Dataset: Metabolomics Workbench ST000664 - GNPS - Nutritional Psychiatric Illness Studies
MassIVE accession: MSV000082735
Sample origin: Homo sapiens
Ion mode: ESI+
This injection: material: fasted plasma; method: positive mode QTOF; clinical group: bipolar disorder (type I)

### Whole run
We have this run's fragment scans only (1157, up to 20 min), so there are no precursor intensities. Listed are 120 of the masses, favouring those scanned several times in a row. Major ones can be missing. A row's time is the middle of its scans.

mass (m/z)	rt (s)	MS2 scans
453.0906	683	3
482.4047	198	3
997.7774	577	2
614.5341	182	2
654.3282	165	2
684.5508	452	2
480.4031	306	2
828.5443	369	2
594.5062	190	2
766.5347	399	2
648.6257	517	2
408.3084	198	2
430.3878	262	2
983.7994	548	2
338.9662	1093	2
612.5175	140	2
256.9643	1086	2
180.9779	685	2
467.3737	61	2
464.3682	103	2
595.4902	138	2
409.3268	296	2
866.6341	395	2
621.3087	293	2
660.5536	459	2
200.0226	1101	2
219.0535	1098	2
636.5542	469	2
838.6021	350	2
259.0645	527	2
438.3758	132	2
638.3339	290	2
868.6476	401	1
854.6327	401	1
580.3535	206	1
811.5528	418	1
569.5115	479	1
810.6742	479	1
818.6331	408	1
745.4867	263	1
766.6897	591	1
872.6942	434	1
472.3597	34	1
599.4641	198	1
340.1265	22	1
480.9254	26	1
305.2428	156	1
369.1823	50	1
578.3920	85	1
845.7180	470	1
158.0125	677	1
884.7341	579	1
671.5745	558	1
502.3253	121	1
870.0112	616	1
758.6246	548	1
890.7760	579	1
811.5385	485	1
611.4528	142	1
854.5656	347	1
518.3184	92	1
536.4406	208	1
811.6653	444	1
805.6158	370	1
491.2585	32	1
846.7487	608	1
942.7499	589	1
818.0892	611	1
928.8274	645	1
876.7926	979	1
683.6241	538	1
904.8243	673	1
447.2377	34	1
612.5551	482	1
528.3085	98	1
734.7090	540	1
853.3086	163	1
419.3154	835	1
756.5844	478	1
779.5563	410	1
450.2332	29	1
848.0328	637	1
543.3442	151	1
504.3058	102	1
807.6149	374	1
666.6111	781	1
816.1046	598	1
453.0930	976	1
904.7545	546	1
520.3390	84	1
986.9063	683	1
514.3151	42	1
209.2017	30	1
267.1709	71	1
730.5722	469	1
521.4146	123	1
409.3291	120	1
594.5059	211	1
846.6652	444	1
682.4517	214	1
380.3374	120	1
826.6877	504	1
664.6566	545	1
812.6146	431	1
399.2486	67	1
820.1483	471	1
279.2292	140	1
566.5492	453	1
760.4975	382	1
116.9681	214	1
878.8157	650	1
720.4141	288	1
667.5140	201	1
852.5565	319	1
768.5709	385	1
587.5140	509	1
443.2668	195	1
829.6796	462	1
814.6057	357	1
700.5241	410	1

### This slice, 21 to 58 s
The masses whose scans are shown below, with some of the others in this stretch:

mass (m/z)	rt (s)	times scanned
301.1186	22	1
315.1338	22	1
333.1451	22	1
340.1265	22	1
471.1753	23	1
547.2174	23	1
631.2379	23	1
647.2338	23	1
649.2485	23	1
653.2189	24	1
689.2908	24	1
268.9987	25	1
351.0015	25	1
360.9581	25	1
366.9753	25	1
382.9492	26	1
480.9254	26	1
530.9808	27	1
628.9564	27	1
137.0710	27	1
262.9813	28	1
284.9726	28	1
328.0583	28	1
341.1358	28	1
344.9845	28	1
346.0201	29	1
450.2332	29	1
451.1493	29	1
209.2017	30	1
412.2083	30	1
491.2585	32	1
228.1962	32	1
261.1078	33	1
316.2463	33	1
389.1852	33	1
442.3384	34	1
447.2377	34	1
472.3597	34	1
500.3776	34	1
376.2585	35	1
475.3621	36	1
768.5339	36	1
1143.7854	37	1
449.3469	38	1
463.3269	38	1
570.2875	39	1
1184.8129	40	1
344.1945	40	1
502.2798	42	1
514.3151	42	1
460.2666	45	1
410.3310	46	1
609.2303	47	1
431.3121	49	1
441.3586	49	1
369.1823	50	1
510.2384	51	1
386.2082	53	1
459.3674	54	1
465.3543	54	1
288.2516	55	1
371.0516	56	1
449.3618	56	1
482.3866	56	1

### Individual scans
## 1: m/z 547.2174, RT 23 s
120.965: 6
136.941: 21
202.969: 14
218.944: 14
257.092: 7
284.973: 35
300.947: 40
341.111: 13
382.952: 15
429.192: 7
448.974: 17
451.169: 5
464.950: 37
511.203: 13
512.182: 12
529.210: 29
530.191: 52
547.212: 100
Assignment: Mass differences fit H2O to 529.210, H2O + NH3 to 512.182. No confident formula. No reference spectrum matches.

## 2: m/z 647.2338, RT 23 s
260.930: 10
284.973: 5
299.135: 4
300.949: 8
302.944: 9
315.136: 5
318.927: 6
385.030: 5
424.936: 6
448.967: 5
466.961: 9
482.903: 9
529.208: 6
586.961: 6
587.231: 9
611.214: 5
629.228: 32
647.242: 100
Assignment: Mass differences fit H2O to 629.228, 2 H2O to 611.214. No confident formula. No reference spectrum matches.

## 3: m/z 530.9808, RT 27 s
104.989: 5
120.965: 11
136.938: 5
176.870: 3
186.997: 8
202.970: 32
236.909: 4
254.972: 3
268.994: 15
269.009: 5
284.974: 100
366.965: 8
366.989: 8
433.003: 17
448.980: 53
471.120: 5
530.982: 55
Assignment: Likely inorganic or metal-containing ion. A better scan would help confirm this.

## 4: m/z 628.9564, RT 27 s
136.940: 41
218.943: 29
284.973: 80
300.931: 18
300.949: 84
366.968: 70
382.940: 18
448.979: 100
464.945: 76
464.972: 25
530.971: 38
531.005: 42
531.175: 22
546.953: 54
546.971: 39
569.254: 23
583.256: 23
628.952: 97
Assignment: Likely inorganic or metal-containing ion. A better scan would help confirm this.

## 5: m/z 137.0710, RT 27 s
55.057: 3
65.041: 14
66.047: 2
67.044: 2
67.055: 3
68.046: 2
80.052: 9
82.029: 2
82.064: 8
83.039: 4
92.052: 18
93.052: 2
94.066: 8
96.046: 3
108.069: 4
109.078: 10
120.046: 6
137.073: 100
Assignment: Best ion formula, uncertain: C7H9N2O+. This spectrum alone may not be enough to confirm it.

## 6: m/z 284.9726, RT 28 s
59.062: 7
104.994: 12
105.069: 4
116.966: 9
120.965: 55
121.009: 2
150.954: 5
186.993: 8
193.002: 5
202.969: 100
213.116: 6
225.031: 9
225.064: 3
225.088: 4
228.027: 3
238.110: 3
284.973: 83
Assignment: Likely inorganic or metal-containing ion.

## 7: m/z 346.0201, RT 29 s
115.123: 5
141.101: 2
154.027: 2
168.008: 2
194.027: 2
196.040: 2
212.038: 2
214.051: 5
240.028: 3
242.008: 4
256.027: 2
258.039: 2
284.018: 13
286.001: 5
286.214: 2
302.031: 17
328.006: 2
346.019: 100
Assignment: Likely metal adduct ion.

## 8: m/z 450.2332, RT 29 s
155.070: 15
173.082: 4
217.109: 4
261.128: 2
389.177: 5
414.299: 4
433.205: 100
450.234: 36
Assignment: Likely 1,4,7,14,17,20-hexaoxacyclohexacosane-8,13,21,26-tetrone, O=C1CCCCC(=O)OCCOCCOC(=O)CCCCC(=O)OCCOCCO1 (C20H32O10, [M+NH4]+).
Ranked candidates for C20H32O10 [M+NH4]+:
- 1,4,7,14,17,20-hexaoxacyclohexacosane-8,13,21,26-tetrone, O=C1CCCCC(=O)OCCOCCOC(=O)CCCCC(=O)OCCOCCO1, p=0.74
- none of these, p=0.26
Annotated peaks:
- 450.234 C20H36NO10+ precursor
- 433.205 C20H33O10+ (loss of NH3)
- 155.070 C8H11O3+

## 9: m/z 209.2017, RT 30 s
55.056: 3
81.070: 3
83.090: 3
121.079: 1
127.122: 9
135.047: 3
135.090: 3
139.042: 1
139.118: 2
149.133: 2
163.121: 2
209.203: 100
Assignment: Low-mass fragments fit 149.133 C11H17+, 127.122 C7H15N2+, 81.070 C6H9+. No confident formula. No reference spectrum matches.

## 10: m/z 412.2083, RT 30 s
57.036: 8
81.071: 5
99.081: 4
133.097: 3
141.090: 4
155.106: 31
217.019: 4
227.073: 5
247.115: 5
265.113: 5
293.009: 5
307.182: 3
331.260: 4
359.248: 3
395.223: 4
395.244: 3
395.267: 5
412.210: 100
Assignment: Low-mass fragments fit 99.081 C6H11O+, 81.071 C6H9+. No confident formula. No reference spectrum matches.

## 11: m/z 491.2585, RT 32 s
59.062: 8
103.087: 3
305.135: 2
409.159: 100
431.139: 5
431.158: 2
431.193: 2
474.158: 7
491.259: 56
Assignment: Composition C22H39N2O10+; not identified further. This ion alone may not settle the call.

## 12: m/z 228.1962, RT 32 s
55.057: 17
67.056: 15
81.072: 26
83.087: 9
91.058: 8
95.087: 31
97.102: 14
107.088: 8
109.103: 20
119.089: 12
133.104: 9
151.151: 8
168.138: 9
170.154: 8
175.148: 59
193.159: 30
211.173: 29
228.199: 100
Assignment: Low-mass fragments fit 97.102 C7H13+. No confident formula. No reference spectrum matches.

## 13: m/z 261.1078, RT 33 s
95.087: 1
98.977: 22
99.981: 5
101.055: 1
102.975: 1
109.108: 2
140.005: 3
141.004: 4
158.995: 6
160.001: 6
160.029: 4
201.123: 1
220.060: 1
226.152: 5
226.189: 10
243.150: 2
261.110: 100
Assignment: Composition C13H18NaO4+; not identified further. This ion alone may not settle the call.

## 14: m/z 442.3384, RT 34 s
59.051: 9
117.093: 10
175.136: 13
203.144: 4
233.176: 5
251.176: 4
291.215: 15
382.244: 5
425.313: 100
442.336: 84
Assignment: Mass differences fit NH3 to 425.313. No confident formula. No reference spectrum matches.

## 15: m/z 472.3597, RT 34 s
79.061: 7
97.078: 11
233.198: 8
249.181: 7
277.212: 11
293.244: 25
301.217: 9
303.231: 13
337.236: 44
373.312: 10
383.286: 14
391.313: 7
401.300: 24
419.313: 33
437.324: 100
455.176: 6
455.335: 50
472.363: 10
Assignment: Mass differences fit NH3 to 455.335, H2O + NH3 to 437.324. No confident formula. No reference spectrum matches.

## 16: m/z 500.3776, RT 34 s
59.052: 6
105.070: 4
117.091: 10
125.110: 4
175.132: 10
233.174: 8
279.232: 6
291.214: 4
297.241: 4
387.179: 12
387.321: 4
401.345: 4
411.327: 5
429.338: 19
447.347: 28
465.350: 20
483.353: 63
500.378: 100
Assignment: Tentatively PPG (8), CC(O)COC(C)COC(C)COC(C)COC(C)COC(C)COC(C)COC(C)CO or a related isomer (C24H50O9, [M+NH4]+).
Ranked candidates for C24H50O9 [M+NH4]+:
- PPG (8), CC(O)COC(C)COC(C)COC(C)COC(C)COC(C)COC(C)COC(C)CO, p=0.28
- none of these, p=0.72
Annotated peaks:
- 500.378 C24H54NO9+ precursor
- 483.353 C24H51O9+ (loss of NH3)
- 233.174 C12H25O4+
- 175.132 C9H19O3+
- 117.091 C6H13O2+
- 105.070 C8H9+

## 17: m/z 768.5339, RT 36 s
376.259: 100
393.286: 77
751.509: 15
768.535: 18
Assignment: Tentatively CC(C)(C)C(=O)Nc1cc(NC(=O)C(C)(C)C)cc(NC(=O)C(C)(C)C)c1 (C21H33N3O3, [2M+NH4]+). This ion alone may not settle the call.
Annotated peaks:
- 768.535 C42H70N7O6+ precursor
- 751.509 C42H67N6O6+ (loss of NH3)
- 393.286 C21H37N4O3+

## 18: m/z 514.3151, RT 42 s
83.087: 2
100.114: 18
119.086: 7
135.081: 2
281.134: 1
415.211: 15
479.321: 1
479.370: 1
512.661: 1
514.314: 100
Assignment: Low-mass fragments fit 135.081 C9H11O+, 119.086 C9H11+. No confident formula. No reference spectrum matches.

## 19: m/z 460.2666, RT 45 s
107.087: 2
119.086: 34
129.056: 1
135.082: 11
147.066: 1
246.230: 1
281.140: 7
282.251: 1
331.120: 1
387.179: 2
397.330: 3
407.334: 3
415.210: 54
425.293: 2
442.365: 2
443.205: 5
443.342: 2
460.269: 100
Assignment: Best ion formula, uncertain: C26H38NO6+.
Annotated peaks:
- 460.269 C26H38NO6+ precursor
- 415.210 C24H31O6+ (loss of C2H7N)
- 281.140 C15H21O5+ (loss of C11H17NO)
- 135.082 C9H11O+
- 119.086 C9H11+
- 107.087 C8H11+

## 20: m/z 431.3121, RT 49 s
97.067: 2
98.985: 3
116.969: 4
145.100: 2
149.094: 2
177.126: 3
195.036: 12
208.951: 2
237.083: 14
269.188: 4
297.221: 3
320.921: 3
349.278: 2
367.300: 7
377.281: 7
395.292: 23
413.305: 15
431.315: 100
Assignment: Composition C27H43O4+; not identified further. A better scan would help confirm this.

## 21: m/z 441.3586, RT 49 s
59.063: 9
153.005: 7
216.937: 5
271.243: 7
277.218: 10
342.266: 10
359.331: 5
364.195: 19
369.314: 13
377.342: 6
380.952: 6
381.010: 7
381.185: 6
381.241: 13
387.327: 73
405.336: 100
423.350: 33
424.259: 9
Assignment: Mass differences fit H2O to 423.350. Ranked ion formulas (unconfirmed): C26H49O5+ 0.77. The first would be C26H48O5 as [M+H]+. If C26H49O5+: assigned product ions: 423.350 C26H47O4+, 405.336 C26H45O3+, 387.327 C26H43O2+, 377.342 C25H45O2+, 369.314 C26H41O+, 359.331 C25H43O+. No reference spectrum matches.

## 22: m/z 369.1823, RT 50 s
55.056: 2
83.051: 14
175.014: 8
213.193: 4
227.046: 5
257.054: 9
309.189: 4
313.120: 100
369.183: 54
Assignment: Best ion formula, uncertain: C21H25N2O4+.
Annotated peaks:
- 369.183 C21H25N2O4+ precursor
- 313.120 C17H17N2O4+ (loss of C4H8)
- 227.046 C12H7N2O3+ (loss of C9H18O)

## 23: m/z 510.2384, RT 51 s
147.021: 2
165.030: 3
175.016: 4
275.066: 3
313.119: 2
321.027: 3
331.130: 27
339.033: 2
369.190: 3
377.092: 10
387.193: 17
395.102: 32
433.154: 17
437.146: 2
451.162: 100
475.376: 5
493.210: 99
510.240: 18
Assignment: Best ion formula, uncertain: C22H42NO8P2+. A better scan would help confirm this.
Annotated peaks:
- 510.240 C22H42NO8P2+ precursor
- 493.210 C22H39O8P2+ (loss of NH3)
- 451.162 C19H33O8P2+ (loss of C3H9N)
- 433.154 C19H31O7P2+
- 395.102 C15H25O8P2+ (loss of C7H17N)
- 175.016 C6H8O4P+

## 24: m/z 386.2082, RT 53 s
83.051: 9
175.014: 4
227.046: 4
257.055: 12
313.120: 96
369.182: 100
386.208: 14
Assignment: Best ion formula, uncertain: C19H33NO5P+.
Annotated peaks:
- 386.208 C19H33NO5P+ precursor
- 369.182 C19H30O5P+ (loss of NH3)
- 313.120 C15H22O5P+ (loss of C4H11N)

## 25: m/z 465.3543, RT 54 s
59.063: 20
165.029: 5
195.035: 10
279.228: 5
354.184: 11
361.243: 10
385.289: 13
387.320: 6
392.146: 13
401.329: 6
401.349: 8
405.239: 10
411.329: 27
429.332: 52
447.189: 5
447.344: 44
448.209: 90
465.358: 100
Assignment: Best ion formula, uncertain: C28H49O5+.

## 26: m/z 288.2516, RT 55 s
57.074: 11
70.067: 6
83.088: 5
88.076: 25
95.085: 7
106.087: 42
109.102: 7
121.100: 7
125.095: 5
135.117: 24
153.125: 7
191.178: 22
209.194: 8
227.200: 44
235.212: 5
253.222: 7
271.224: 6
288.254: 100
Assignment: Composition C16H34NO3+; not identified further. A better scan would help confirm this.
Annotated peaks:
- 288.254 C16H34NO3+ precursor
- 227.200 C14H27O2+ (loss of C2H7NO)
- 135.117 C10H15+
- 109.102 C8H13+
- 95.085 C7H11+

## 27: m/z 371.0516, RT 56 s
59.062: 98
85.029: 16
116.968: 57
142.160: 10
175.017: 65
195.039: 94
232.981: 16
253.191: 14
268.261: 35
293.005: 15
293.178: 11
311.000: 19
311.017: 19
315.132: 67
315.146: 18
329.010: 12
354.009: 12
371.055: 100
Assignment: Mass differences fit C6H6 to 293.005. Low-mass fragments fit 142.160 C9H20N+, 85.029 C4H5O2+. No confident formula. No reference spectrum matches.

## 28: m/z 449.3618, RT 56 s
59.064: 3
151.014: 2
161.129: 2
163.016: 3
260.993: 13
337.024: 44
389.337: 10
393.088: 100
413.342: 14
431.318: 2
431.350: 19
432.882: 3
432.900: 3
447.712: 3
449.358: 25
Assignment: Composition C28H49O4+; not identified further. A better scan would help confirm this.

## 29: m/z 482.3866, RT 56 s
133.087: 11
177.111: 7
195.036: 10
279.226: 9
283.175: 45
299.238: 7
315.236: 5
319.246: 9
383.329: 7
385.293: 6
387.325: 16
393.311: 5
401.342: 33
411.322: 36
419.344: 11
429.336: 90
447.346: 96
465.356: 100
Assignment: Likely formula C28H48O5 ([M+NH4]+, ion C28H52NO5+).
Annotated peaks:
- 465.356 C28H49O5+ (loss of NH3)
- 447.346 C28H47O4+ (loss of H2O + NH3)
- 429.336 C28H45O3+ (loss of 2 H2O + NH3)
- 401.342 C27H45O2+
- 387.325 C26H43O2+
- 385.293 C22H41O5+ (loss of C6H11N)

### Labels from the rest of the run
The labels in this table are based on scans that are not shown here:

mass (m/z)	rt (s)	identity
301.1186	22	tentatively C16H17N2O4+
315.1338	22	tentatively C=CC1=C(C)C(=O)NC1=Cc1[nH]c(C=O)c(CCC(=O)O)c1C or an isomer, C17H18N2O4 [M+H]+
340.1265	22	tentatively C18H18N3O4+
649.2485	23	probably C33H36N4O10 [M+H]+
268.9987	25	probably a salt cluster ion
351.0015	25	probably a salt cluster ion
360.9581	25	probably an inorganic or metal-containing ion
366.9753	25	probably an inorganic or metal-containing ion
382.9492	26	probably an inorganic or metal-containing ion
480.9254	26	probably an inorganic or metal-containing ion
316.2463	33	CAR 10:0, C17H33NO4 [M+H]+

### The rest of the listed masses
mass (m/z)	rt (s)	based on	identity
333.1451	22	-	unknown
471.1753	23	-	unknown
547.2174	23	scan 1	unknown
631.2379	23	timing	probably [M+H-H2O]+ of the molecule that gives 649.2485 (C33H36N4O10)
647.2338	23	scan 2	unknown
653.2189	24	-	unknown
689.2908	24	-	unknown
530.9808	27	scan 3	probably an inorganic or metal-containing ion
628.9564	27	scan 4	probably an inorganic or metal-containing ion
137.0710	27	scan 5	tentatively C7H9N2O+
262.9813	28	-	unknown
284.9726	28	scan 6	probably an inorganic or metal-containing ion
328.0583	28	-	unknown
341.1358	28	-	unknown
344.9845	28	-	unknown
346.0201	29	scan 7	probably a metal adduct ion
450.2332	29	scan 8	likely 1,4,7,14,17,20-hexaoxacyclohexacosane-8,13,21,26-tetrone, C20H32O10 [M+NH4]+, usually a lab contaminant
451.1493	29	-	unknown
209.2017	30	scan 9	unknown
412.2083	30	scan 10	unknown
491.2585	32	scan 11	probably C22H39N2O10+
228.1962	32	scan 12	unknown
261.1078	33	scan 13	probably C13H18NaO4+
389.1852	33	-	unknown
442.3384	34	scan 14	unknown
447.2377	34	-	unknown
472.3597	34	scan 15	unknown
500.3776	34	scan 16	tentatively PPG (8) or an isomer, C24H50O9 [M+NH4]+, usually a lab contaminant
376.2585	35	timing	probably [M+H]+ of the molecule that gives 768.5339 (C21H33N3O3), usually a lab contaminant
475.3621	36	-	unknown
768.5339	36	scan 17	tentatively CC(C)(C)C(=O)Nc1cc(NC(=O)C(C)(C)C)cc(NC(=O)C(C)(C)C)c1, C21H33N3O3 [2M+NH4]+, usually a lab contaminant
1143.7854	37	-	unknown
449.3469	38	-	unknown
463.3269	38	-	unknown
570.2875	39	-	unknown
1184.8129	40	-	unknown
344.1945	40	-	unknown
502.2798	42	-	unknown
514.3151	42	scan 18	unknown
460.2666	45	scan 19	tentatively C26H38NO6+
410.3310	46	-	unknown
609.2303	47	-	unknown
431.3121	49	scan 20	probably C27H43O4+
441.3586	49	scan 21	unknown
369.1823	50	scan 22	tentatively C21H25N2O4+
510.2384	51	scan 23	tentatively C22H42NO8P2+
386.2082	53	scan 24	tentatively C19H33NO5P+
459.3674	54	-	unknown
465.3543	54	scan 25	tentatively C28H49O5+
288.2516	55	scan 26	probably C16H34NO3+
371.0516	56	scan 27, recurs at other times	unknown (perhaps background, or a peak's tail)
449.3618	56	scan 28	probably C28H49O4+
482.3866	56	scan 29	probably C28H48O5 [M+NH4]+

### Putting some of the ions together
- At 23 s, 2 masses probably come from one molecule, C33H36N4O10: 649.2485 [M+H]+ and 631.2379 [M+H-H2O]+.
- At 36 s, 2 masses probably come from one molecule, tentatively CC(C)(C)C(=O)Nc1cc(NC(=O)C(C)(C)C)cc(NC(=O)C(C)(C)C)c1 (C21H33N3O3), usually a lab contaminant: 768.5339 [2M+NH4]+ and 376.2585 [M+H]+.